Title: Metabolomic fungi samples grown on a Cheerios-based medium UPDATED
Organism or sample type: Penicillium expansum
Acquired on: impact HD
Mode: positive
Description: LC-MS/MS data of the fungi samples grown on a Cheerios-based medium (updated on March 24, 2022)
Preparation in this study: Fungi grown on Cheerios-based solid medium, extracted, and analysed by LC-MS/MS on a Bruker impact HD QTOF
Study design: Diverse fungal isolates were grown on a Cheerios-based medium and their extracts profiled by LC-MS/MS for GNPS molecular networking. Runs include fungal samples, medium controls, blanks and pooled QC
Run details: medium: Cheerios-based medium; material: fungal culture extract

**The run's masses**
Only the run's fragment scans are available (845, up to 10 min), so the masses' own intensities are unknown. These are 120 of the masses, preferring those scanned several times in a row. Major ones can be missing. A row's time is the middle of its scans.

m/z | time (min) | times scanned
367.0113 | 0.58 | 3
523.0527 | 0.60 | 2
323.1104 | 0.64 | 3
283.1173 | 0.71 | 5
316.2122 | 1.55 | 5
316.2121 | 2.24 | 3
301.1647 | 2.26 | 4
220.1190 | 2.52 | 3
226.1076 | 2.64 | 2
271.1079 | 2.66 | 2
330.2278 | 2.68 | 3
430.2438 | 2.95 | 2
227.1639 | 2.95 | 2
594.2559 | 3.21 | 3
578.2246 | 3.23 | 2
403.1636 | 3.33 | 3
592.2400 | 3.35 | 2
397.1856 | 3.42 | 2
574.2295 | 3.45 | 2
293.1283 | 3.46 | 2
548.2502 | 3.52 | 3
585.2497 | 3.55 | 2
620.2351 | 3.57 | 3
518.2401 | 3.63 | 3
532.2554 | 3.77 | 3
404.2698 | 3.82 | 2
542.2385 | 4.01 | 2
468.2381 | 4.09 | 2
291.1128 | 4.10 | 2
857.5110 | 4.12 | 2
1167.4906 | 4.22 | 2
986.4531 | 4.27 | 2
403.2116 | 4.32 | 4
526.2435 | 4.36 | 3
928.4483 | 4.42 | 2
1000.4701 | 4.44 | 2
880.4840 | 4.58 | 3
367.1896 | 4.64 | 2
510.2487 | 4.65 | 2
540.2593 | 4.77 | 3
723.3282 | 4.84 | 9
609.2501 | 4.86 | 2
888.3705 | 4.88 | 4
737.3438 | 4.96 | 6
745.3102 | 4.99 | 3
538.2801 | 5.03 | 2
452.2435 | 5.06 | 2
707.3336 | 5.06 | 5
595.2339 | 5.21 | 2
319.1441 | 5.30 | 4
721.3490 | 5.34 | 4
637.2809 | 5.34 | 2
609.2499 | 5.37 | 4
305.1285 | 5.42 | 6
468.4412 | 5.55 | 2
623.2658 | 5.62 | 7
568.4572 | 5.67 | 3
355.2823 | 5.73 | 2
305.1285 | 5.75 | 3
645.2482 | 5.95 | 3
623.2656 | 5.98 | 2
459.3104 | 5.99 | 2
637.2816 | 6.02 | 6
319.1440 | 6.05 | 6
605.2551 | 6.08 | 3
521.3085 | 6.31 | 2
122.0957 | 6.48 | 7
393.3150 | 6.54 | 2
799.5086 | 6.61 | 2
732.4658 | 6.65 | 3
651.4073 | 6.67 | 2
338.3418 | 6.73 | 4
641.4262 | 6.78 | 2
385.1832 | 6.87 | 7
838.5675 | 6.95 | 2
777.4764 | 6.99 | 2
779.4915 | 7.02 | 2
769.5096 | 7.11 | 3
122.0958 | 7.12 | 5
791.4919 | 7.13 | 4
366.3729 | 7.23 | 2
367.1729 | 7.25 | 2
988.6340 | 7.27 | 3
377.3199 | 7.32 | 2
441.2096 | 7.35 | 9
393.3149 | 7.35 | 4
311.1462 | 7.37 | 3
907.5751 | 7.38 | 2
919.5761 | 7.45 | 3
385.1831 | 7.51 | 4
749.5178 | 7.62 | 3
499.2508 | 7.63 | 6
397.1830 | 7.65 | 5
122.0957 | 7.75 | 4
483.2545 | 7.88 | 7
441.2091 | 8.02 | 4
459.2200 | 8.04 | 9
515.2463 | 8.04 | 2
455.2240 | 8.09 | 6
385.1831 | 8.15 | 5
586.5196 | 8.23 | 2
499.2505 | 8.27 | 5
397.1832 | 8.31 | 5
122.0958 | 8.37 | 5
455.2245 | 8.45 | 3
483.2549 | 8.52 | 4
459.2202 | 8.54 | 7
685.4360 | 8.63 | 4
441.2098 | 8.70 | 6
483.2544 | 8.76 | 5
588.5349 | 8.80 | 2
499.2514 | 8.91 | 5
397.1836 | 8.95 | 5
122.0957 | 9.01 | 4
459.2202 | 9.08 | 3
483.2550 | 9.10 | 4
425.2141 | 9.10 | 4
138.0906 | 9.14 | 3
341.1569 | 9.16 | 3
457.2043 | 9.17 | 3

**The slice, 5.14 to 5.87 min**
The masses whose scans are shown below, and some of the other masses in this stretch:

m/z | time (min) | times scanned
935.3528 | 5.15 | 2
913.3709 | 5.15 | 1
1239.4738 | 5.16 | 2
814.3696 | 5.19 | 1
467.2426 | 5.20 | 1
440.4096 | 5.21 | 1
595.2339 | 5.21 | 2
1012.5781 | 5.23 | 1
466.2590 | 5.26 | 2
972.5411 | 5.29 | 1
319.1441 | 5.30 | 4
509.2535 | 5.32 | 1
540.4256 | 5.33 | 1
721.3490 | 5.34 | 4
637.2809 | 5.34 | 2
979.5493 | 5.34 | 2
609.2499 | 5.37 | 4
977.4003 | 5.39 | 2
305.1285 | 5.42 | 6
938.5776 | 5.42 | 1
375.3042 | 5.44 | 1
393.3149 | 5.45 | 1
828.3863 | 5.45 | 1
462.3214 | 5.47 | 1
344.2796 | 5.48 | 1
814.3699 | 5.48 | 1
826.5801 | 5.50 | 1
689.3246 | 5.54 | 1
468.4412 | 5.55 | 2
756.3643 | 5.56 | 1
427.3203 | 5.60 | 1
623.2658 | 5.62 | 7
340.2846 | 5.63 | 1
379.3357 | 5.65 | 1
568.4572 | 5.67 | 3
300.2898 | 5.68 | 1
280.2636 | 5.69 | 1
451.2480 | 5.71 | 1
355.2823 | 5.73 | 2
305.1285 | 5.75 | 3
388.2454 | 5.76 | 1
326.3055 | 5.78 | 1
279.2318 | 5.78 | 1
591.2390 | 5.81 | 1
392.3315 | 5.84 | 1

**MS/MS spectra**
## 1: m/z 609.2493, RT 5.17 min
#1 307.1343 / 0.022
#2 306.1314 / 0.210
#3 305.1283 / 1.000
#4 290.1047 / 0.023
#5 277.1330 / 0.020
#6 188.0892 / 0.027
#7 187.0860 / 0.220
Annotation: Best ion formula, uncertain: C38H33N4O4+.
Peak assignments:
187.0860 C11H11N2O+
305.1283 C19H17N2O2+

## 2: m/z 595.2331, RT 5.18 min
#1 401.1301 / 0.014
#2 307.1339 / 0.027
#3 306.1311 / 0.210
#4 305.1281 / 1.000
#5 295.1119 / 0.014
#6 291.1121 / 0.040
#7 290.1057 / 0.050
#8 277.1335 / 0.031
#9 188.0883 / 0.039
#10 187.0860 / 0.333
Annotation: Candidate ion formulas, none certain: C24H39N2O15+, score 0.25.

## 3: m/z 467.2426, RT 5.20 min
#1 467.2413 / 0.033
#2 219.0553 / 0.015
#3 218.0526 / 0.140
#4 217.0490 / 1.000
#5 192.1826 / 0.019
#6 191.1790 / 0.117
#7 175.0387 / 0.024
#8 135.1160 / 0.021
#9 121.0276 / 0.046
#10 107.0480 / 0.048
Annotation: Best ion formula, uncertain: C28H35O6+.
Peak assignments:
107.0480 C7H7O+
121.0276 C7H5O2+
191.1790 C14H23+
217.0490 C12H9O4+
467.2413 precursor

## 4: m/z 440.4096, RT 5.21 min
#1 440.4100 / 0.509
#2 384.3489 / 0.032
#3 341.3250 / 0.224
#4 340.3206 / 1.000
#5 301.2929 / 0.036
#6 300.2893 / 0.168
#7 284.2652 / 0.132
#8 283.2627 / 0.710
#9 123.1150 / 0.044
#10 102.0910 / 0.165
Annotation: Ion C27H54NO3+, likely [M+H]+ of C27H53NO3; structure open.
Possible structures for C27H53NO3 [M+H]+ (probability):
CCCCCCCCCCCCCCCC(=O)OCCN1C(C)(C)CC(O)CC1(C)C (in silico) (0.20)
none of these (0.80)
Peak assignments:
102.0910 C5H12NO+
283.2627 C18H35O2+ loss of C9H19NO
300.2893 C18H38NO2+ loss of C9H16O
340.3206 C21H42NO2+ loss of C6H12O
440.4100 precursor

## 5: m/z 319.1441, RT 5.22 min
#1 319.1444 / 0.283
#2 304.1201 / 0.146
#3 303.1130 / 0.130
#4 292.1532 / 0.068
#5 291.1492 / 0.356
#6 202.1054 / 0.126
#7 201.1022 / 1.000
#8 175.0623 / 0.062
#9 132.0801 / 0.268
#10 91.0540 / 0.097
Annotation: Ion C20H19N2O2+, likely [M+H]+ of C20H18N2O2; structure open. Likely class: Diazines.
Possible structures for C20H18N2O2 [M+H]+ (probability):
3,6-dibenzylidene-1,4-dimethylpiperazine-2,5-dione, Cn1c(=O)c(=Cc2ccccc2)n(C)c(=O)c1=Cc1ccccc1 (0.12)
3,6-dibenzylidene-5-methoxy-1-methylpyrazin-2-one, COc1nc(=Cc2ccccc2)c(=O)n(C)c1=Cc1ccccc1 (in silico) (0.12)
none of these (0.76)
Peak assignments:
91.0540 C7H7+
132.0801 C9H10N+ loss of C11H9NO2
201.1022 C12H13N2O+ loss of C8H6O
291.1492 C19H19N2O+ loss of CO
303.1130 C19H15N2O2+ loss of CH4
304.1201 C19H16N2O2+•
319.1444 precursor

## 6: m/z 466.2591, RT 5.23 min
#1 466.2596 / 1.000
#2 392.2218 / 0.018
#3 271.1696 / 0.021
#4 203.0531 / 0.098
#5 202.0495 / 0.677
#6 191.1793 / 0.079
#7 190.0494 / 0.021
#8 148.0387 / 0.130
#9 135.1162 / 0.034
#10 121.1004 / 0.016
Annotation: Ion C28H36NO5+, likely [M+H]+ of C28H35NO5; structure open.
Possible structures for C28H35NO5 [M+H]+ (probability):
Pyripyropene F, CCC(=O)OC1CCC2(C)C3Cc4c(cc(-c5cccnc5)oc4=O)OC3(C)CCC2C1(C)C (0.49)
CCC1(C)C(OC(C)=O)CCC2(C)C3Cc4c(cc(-c5cccnc5)oc4=O)OC3(C)CCC12 (0.10)
none of these (0.41)
Peak assignments:
135.1162 C10H15+
148.0387 C8H6NO2+
191.1793 C14H23+
202.0495 C11H8NO3+
466.2596 precursor

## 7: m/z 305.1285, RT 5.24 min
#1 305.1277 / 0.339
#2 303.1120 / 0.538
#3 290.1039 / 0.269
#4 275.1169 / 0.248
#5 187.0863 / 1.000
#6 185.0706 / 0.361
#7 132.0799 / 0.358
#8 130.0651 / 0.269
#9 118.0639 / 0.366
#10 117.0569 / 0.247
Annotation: Ion C19H17N2O2+, likely [M+H]+ of C19H16N2O2; structure open.
Possible structures for C19H16N2O2 [M+H]+ (probability):
3,6-dibenzylidene-1-methylpiperazine-2,5-dione, Cn1c(=Cc2ccccc2)c(O)nc(=Cc2ccccc2)c1=O (0.32)
3,6-dibenzylidene-5-methoxypyrazin-2-one, COc1nc(=Cc2ccccc2)c(=O)[nH]c1=Cc1ccccc1 (0.28)
none of these (0.40)
Peak assignments:
117.0569 C8H7N+•
118.0639 C8H8N+ loss of C11H9NO2
130.0651 C9H8N+ loss of C10H9NO2
132.0799 C9H10N+ loss of C10H7NO2
185.0706 C11H9N2O+ loss of C8H8O
187.0863 C11H11N2O+ loss of C8H6O
275.1169 C18H15N2O+ loss of CH2O
290.1039 C18H14N2O2+•
305.1277 precursor

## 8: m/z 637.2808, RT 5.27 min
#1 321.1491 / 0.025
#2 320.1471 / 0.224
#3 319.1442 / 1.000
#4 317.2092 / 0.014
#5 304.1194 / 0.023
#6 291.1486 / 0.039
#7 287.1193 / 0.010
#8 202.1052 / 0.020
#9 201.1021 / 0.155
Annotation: Appears at about the same time as scan 5, and together they fit one molecule, C20H18N2O2, as [M+H]+ there and [2M+H]+ here. So this ion is probably C40H37N4O4+.
Peak assignments:
201.1021 C12H13N2O+
319.1442 C20H19N2O2+

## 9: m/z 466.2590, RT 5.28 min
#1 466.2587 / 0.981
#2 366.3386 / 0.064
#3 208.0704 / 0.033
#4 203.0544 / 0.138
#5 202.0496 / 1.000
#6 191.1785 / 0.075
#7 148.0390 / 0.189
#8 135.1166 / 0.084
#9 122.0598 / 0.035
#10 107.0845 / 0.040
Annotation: Ion C28H36NO5+, likely [M+H]+ of C28H35NO5; structure open.
Possible structures for C28H35NO5 [M+H]+ (probability):
Pyripyropene F, CCC(=O)OC1CCC2(C)C3Cc4c(cc(-c5cccnc5)oc4=O)OC3(C)CCC2C1(C)C (0.49)
CCC1(C)C(OC(C)=O)CCC2(C)C3Cc4c(cc(-c5cccnc5)oc4=O)OC3(C)CCC12 (0.10)
none of these (0.41)
Peak assignments:
107.0845 C8H11+
135.1166 C10H15+
148.0390 C8H6NO2+
191.1785 C14H23+
202.0496 C11H8NO3+
466.2587 precursor

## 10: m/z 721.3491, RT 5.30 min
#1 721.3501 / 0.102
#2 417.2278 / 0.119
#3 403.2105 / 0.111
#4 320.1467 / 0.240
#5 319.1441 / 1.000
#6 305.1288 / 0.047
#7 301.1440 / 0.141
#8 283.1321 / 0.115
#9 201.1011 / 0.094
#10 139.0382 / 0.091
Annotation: Candidate ion formulas, none certain: C43H49N2O8+, score 0.15.

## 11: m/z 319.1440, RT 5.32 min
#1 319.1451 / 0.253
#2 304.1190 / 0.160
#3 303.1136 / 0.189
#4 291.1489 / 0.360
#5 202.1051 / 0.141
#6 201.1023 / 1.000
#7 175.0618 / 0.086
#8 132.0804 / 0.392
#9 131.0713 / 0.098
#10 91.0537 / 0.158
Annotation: Ion C20H19N2O2+, likely [M+H]+ of C20H18N2O2; structure open.
Possible structures for C20H18N2O2 [M+H]+ (probability):
3,6-dibenzylidene-1,4-dimethylpiperazine-2,5-dione, Cn1c(=O)c(=Cc2ccccc2)n(C)c(=O)c1=Cc1ccccc1 (0.12)
3,6-dibenzylidene-5-methoxy-1-methylpyrazin-2-one, COc1nc(=Cc2ccccc2)c(=O)n(C)c1=Cc1ccccc1 (in silico) (0.12)
none of these (0.76)
Peak assignments:
91.0537 C7H7+
132.0804 C9H10N+ loss of C11H9NO2
201.1023 C12H13N2O+ loss of C8H6O
291.1489 C19H19N2O+ loss of CO
304.1190 C19H16N2O2+•
319.1451 precursor

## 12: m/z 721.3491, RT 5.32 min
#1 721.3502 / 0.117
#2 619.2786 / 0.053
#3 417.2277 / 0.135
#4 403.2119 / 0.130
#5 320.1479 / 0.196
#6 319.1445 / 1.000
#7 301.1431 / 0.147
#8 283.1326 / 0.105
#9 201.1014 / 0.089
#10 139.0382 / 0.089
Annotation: Candidate ion formulas, none certain: C43H49N2O8+, score 0.14.

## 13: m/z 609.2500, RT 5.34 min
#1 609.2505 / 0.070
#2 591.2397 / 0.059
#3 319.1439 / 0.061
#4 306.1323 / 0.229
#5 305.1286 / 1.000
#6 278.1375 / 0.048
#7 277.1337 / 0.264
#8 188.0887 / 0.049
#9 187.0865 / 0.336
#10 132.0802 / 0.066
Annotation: Elutes with scan 7, and the two masses fit one molecule, C19H16N2O2, as [M+H]+ there and [2M+H]+ here. So this ion is probably C38H33N4O4+.
Peak assignments:
132.0802 C9H10N+
187.0865 C11H11N2O+
277.1337 C18H17N2O+
305.1286 C19H17N2O2+
319.1439 C20H19N2O2+
591.2397 C38H31N4O3+ loss of H2O
609.2505 precursor

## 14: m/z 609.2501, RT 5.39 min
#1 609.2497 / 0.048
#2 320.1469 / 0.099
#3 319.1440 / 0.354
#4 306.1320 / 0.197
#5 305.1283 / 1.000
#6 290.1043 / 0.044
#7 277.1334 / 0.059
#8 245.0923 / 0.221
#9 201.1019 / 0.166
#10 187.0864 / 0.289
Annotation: Elutes with scan 7, and together they fit one molecule, C19H16N2O2, as [M+H]+ there and [2M+H]+ here. The ion is then C38H33N4O4+.
Peak assignments:
187.0864 C11H11N2O+
201.1019 C12H13N2O+
245.0923 C13H13N2O3+
277.1334 C18H17N2O+
305.1283 C19H17N2O2+
319.1440 C20H19N2O2+
609.2497 precursor

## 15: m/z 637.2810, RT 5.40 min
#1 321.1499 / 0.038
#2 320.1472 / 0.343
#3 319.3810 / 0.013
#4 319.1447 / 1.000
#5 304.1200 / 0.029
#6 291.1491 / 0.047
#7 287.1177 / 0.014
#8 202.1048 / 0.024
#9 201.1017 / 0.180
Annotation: Elutes with scan 5, and the two masses fit one molecule, C20H18N2O2, as [M+H]+ there and [2M+H]+ here. The ion is then C40H37N4O4+.

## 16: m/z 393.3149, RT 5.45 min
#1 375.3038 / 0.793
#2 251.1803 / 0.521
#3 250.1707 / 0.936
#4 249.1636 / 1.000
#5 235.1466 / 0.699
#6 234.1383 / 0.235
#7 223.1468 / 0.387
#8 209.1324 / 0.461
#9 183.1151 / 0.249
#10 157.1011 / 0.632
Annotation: Best ion formula, uncertain: C28H41O+.
Peak assignments:
157.1011 C12H13+
209.1324 C16H17+ loss of C12H24O
223.1468 C17H19+ loss of C11H22O
234.1383 C18H18+•
235.1466 C18H19+ loss of C10H22O
249.1636 C19H21+ loss of C9H20O
250.1707 C19H22+•
375.3038 C28H39+ loss of H2O

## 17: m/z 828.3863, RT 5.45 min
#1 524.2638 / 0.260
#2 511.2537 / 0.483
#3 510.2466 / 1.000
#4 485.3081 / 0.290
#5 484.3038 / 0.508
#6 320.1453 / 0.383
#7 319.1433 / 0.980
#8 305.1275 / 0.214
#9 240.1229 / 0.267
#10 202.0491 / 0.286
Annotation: Not annotated.

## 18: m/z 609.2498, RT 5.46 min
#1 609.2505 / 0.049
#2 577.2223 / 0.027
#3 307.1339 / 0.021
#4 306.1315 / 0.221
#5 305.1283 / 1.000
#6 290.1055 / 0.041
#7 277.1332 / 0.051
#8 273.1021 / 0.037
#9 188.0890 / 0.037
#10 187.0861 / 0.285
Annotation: This mass peaks at the same time as that of scan 7, and together they fit one molecule, C19H16N2O2, as [M+H]+ there and [2M+H]+ here. So this ion is probably C38H33N4O4+.
Peak assignments:
187.0861 C11H11N2O+
277.1332 C18H17N2O+
305.1283 C19H17N2O2+
609.2505 precursor

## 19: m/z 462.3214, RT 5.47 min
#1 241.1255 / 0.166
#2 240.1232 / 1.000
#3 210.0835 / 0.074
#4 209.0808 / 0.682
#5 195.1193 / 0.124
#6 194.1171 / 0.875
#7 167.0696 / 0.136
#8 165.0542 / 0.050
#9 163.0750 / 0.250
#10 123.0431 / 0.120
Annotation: Tentatively CCCCCC1CCC(C)CCCCC(=O)N(C)C(Cc2ccc(OCCO)cc2)C(=O)O1 (C27H43NO5, [M+H]+).
Possible structures for C27H43NO5 [M+H]+ (probability):
CCCCCC1CCC(C)CCCCC(=O)N(C)C(Cc2ccc(OCCO)cc2)C(=O)O1 (0.70)
none of these (0.30)
Peak assignments:
123.0431 C7H7O2+
163.0750 C10H11O2+
165.0542 C9H9O3+
167.0696 C9H11O3+
194.1171 C11H16NO2+
209.0808 C11H13O4+
240.1232 C12H18NO4+

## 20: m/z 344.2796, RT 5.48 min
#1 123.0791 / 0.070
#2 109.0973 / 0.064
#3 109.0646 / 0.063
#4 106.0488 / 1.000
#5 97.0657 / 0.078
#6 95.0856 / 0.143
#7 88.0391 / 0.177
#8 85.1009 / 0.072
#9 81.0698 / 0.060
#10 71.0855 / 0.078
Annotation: C19H37NO4, [M+H]+: Ser-C16:0 or an isomer (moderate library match). CCCCCCCCCCCCCCCC(=O)NC(CO)C(=O)O Branching and double-bond position are not determined by this spectrum.
Peak assignments:
81.0698 C6H9+
85.1009 C6H13+
88.0391 C3H6NO2+
95.0856 C7H11+
106.0488 C3H8NO3+

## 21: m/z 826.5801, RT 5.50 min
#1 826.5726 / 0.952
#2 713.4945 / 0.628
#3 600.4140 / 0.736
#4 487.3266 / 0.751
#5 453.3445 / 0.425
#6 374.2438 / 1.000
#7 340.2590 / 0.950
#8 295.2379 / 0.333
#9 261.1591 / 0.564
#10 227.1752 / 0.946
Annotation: Unassigned.

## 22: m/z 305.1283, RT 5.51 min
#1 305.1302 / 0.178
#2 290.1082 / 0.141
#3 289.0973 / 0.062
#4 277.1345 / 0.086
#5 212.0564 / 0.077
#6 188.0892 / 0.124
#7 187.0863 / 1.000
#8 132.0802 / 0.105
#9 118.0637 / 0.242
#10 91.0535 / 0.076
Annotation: Low-mass fragments fit 132.0802 C9H10N+, 91.0535 C7H7+. Candidate ion formulas, none certain: C19H17N2O2+, score 0.43.

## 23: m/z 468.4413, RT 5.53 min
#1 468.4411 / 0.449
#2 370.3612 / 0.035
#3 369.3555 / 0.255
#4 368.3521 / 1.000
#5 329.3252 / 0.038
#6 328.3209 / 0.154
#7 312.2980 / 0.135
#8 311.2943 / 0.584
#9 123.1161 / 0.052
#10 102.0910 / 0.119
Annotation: [M+H]+ of C29H57NO3; a weak lead is CCCCCCCCCCCCCCCCCC(=O)OCCN1C(C)(C)CC(O)CC1(C)C or something close to it.
Peak assignments:
102.0910 C5H12NO+
123.1161 C9H15+
311.2943 C20H39O2+ loss of C9H19NO
328.3209 C20H42NO2+ loss of C9H16O
368.3521 C23H46NO2+ loss of C6H12O
468.4411 precursor

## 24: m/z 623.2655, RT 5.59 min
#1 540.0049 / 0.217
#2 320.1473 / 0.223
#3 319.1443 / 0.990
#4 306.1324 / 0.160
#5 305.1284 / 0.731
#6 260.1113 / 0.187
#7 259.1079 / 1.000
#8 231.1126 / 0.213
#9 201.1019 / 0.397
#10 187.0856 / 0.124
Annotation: Candidate ion formulas, none certain: C26H43N2O15+, score 0.46.

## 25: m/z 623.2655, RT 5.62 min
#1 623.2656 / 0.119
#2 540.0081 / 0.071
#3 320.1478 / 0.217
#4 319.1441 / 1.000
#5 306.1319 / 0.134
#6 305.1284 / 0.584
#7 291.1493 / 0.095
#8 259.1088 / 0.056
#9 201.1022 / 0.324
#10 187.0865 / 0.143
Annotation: Candidate ion formulas, none certain: C39H35N4O4+, score 0.09.

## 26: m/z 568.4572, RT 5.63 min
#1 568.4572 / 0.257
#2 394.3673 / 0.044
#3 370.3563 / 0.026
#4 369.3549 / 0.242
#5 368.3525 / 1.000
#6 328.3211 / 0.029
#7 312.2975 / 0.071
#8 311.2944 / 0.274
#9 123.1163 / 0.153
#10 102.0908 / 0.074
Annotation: Ion C33H62NO6+, likely [M+H]+ of C33H61NO6; structure open.
Possible structures for C33H61NO6 [M+H]+ (probability):
CCCCCCCCCCCCCCCCCC(=O)OCCN1C(C)(C)CC(OC(=O)CCC(=O)O)CC1(C)C (in silico) (0.21)
none of these (0.79)
Peak assignments:
102.0908 C5H12NO+
123.1163 C9H15+
311.2944 C20H39O2+
368.3525 C23H46NO2+
394.3673 C25H48NO2+ loss of C8H14O4
568.4572 precursor

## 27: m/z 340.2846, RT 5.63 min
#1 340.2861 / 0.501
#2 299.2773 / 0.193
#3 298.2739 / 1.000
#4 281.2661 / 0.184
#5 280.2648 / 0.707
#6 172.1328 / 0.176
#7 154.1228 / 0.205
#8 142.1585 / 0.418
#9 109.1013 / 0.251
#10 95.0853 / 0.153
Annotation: Precursor loses C2H2O to 298.2739. Low-mass fragments fit 172.1328 C9H18NO2+, 154.1228 C9H16NO+, 142.1585 C9H20N+, 109.1013 C8H13+, 95.0853 C7H11+.

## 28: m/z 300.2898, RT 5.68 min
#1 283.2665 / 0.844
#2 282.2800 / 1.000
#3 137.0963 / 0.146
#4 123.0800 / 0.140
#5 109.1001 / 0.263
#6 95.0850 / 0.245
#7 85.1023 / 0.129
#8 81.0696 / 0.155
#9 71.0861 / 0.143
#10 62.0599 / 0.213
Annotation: The ion is C18H38NO2+.

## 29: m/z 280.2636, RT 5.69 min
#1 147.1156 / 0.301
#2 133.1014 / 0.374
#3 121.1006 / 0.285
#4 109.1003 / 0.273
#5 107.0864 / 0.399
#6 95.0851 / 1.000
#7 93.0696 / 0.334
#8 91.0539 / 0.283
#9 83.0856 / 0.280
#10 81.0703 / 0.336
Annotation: A weak lead: FA 18:2 amide, C18H33NO, [M+H]+.
Peak assignments:
81.0703 C6H9+ loss of C12H25NO
83.0856 C6H11+ loss of C12H23NO
91.0539 C7H7+
93.0696 C7H9+ loss of C11H25NO
95.0851 C7H11+ loss of C11H23NO
109.1003 C8H13+ loss of C10H21NO
121.1006 C9H13+ loss of C9H21NO
133.1014 C10H13+
147.1156 C11H15+

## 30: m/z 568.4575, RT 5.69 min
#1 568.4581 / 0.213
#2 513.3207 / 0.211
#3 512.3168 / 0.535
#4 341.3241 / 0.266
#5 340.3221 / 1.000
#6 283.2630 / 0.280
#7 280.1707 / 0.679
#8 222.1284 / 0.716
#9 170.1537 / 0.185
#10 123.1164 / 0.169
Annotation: Best ion formula, uncertain: C33H62NO6+. This scan alone may not settle the call.

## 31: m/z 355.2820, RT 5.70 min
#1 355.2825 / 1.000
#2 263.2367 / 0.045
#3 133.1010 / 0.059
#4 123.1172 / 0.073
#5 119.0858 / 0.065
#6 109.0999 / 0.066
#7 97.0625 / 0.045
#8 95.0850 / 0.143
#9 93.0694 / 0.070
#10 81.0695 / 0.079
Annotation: Ion C21H39O4+, likely [M+H]+ of C21H38O4; structure open.
Peak assignments:
81.0695 C6H9+
93.0694 C7H9+
95.0850 C7H11+
109.0999 C8H13+
119.0858 C9H11+
123.1172 C9H15+
133.1010 C10H13+
263.2367 C18H31O+ loss of C3H8O3
355.2825 precursor

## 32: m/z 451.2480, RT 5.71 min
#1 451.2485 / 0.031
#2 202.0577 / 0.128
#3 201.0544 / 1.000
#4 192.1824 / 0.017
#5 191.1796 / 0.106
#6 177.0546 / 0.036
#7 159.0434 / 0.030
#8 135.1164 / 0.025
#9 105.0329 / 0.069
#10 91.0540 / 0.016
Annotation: Tentatively Phenylpyropene C, CC(=O)OC1CCC2(C)C3Cc4c(cc(-c5ccccc5)oc4=O)OC3(C)CCC2C1(C)C (C28H34O5, [M+H]+).
Possible structures for C28H34O5 [M+H]+ (probability):
Phenylpyropene C, CC(=O)OC1CCC2(C)C3Cc4c(cc(-c5ccccc5)oc4=O)OC3(C)CCC2C1(C)C (0.59)
none of these (0.41)
Peak assignments:
105.0329 C7H5O+
191.1796 C14H23+
201.0544 C12H9O3+
451.2485 precursor

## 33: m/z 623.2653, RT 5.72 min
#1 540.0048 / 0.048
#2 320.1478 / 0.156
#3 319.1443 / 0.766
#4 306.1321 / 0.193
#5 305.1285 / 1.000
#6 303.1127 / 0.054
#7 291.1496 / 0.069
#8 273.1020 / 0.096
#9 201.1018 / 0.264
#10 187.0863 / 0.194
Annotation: Candidate ion formulas, none certain: C26H43N2O15+, score 0.33.

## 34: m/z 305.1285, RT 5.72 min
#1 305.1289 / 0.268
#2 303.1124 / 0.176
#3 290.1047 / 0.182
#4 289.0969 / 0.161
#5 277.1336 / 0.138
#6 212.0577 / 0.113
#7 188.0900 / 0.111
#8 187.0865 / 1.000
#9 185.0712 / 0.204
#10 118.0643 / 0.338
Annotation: Ion C19H17N2O2+, likely [M+H]+ of C19H16N2O2; structure open. Likely class: Diazines.
Possible structures for C19H16N2O2 [M+H]+ (probability):
3,6-dibenzylidene-5-methoxypyrazin-2-one, COc1nc(=Cc2ccccc2)c(=O)[nH]c1=Cc1ccccc1 (0.48)
3,6-dibenzylidene-1-methylpiperazine-2,5-dione, Cn1c(=Cc2ccccc2)c(O)nc(=Cc2ccccc2)c1=O (0.04)
none of these (0.48)
Peak assignments:
118.0643 C8H8N+ loss of C11H9NO2
185.0712 C11H9N2O+ loss of C8H8O
187.0865 C11H11N2O+ loss of C8H6O
212.0577 C12H8N2O2+•
277.1336 C18H17N2O+ loss of CO
289.0969 C18H13N2O2+ loss of CH4
290.1047 C18H14N2O2+•
305.1289 precursor

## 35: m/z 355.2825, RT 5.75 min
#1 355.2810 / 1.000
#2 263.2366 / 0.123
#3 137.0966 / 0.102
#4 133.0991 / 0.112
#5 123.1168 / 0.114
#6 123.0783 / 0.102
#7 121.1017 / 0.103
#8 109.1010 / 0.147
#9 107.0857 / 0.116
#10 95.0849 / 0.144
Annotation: Best ion formula, uncertain: C21H39O4+.
Peak assignments:
95.0849 C7H11+
107.0857 C8H11+
109.1010 C8H13+
121.1017 C9H13+
123.1168 C9H15+
263.2366 C18H31O+ loss of C3H8O3
355.2810 precursor

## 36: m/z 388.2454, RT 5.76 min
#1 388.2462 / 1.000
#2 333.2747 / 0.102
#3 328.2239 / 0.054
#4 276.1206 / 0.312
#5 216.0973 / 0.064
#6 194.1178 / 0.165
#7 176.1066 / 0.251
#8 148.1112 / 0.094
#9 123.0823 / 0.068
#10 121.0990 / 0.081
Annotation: The ion is C21H35NNaO4+. This ion alone may not settle the call.
Peak assignments:
148.1112 C10H14N+
176.1066 C11H14NO+
194.1178 C11H16NO2+ loss of C10H19NaO2
276.1206 C13H19NNaO4+ loss of C8H16
328.2239 C19H31NNaO2+ loss of C2H4O2
388.2462 precursor

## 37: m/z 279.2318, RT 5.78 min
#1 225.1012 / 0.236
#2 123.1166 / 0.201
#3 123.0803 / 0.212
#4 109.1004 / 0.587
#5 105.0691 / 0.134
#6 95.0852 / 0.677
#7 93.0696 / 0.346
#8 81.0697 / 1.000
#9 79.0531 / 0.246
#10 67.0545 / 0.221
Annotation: The ion is C18H31O2+.
Peak assignments:
67.0545 C5H7+
79.0531 C6H7+
81.0697 C6H9+ loss of C12H22O2
93.0696 C7H9+ loss of C11H22O2
95.0852 C7H11+ loss of C11H20O2
105.0691 C8H9+ loss of C10H22O2
109.1004 C8H13+ loss of C10H18O2
123.0803 C8H11O+ loss of C10H20O
123.1166 C9H15+ loss of C9H16O2

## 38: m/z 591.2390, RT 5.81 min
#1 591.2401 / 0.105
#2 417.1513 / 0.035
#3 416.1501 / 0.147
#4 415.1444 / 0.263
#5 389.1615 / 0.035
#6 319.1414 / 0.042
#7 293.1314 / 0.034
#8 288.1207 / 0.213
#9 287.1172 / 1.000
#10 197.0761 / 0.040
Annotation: Best ion formula, uncertain: C38H31N4O3+. This ion alone may not settle the call.
Peak assignments:
287.1172 C19H15N2O+
319.1414 C20H19N2O2+
416.1501 C28H20N2O2+•
591.2401 precursor

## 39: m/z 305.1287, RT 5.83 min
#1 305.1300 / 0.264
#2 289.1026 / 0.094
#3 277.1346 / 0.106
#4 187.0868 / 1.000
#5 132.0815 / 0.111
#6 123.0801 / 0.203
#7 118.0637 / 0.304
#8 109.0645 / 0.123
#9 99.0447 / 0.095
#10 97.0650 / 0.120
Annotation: Ion C19H17N2O2+, likely [M+H]+ of C19H16N2O2; structure open. This scan alone may not settle the call.
Possible structures for C19H16N2O2 [M+H]+ (probability):
3,6-dibenzylidene-5-methoxypyrazin-2-one, COc1nc(=Cc2ccccc2)c(=O)[nH]c1=Cc1ccccc1 (0.39)
3,6-dibenzylidene-1-methylpiperazine-2,5-dione, Cn1c(=Cc2ccccc2)c(O)nc(=Cc2ccccc2)c1=O (0.03)
none of these (0.58)
Peak assignments:
97.0650 C6H9O+
109.0645 C7H9O+ loss of C12H8N2O
118.0637 C8H8N+ loss of C11H9NO2
123.0801 C8H11O+ loss of C11H6N2O
187.0868 C11H11N2O+ loss of C8H6O
305.1300 precursor

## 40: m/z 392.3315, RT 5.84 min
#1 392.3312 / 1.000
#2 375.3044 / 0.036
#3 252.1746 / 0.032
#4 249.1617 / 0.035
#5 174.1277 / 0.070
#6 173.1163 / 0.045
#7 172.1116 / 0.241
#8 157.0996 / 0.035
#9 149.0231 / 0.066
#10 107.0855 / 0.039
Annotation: Precursor loses NH3 to 375.3044. Candidate ion formulas, none certain: C28H42N+, score 0.83. If C28H42N+: assigned product ions: 375.3044 C28H39+, 252.1746 C18H22N+, 249.1617 C19H21+, 174.1277 C12H16N+, 172.1116 C12H14N+, 157.0996 C12H13+, 107.0855 C8H11+.

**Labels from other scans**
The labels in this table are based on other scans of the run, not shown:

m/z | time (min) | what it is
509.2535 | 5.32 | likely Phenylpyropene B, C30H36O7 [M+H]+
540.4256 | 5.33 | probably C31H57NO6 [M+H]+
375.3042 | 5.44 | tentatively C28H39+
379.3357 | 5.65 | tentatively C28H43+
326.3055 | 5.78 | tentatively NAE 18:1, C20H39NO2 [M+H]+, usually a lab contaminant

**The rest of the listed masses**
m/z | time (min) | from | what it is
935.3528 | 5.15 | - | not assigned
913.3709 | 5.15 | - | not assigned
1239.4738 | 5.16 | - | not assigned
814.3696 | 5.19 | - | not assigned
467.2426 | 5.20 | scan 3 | tentatively C28H35O6+
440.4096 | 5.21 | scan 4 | probably C27H53NO3 [M+H]+
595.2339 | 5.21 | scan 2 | not assigned
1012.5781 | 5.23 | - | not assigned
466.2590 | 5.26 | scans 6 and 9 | probably C28H35NO5 [M+H]+
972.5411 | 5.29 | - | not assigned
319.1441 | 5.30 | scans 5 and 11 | probably C20H18N2O2 [M+H]+
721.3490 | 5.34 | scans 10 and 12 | not assigned
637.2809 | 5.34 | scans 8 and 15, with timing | probably [2M+H]+ of the molecule that gives 319.1441 (C20H18N2O2)
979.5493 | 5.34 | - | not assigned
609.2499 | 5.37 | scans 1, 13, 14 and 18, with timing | probably [2M+H]+ of the molecule that gives 305.1285 (C19H16N2O2)
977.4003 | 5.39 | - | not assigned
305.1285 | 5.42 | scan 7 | probably C19H16N2O2 [M+H]+
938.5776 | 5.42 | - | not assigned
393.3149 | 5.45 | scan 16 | tentatively C28H41O+
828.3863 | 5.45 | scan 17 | not assigned
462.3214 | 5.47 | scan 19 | tentatively CCCCCC1CCC(C)CCCCC(=O)N(C)C(Cc2ccc(OCCO)cc2)C(=O)O1, C27H43NO5 [M+H]+
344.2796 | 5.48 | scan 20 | tentatively Ser-C16:0 or an isomer, C19H37NO4 [M+H]+
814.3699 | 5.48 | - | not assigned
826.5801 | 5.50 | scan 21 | not assigned
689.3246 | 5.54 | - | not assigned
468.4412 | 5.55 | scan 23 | tentatively CCCCCCCCCCCCCCCCCC(=O)OCCN1C(C)(C)CC(O)CC1(C)C or an isomer, C29H57NO3 [M+H]+, usually a lab contaminant
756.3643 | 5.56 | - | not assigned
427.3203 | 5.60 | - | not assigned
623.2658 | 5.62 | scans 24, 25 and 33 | not assigned
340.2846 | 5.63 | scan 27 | not assigned
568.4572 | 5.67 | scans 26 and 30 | probably C33H61NO6 [M+H]+
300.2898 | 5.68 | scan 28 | probably C18H38NO2+
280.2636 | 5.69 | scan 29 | tentatively FA 18:2 amide, C18H33NO [M+H]+, usually a lab contaminant
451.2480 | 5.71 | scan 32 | tentatively Phenylpyropene C, C28H34O5 [M+H]+
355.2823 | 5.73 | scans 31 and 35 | probably C21H38O4 [M+H]+
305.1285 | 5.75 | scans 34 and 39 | probably C19H16N2O2 [M+H]+
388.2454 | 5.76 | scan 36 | probably C21H35NNaO4+
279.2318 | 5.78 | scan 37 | C18H31O2+
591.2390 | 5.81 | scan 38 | tentatively C38H31N4O3+
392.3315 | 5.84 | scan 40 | not assigned

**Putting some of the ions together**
- At 5.30 min, 2 masses probably come from one molecule, C20H18N2O2: 319.1441 [M+H]+ and 637.2809 [2M+H]+.
- At 5.42 min, 2 masses probably come from one molecule, C19H16N2O2: 305.1285 [M+H]+ and 609.2499 [2M+H]+.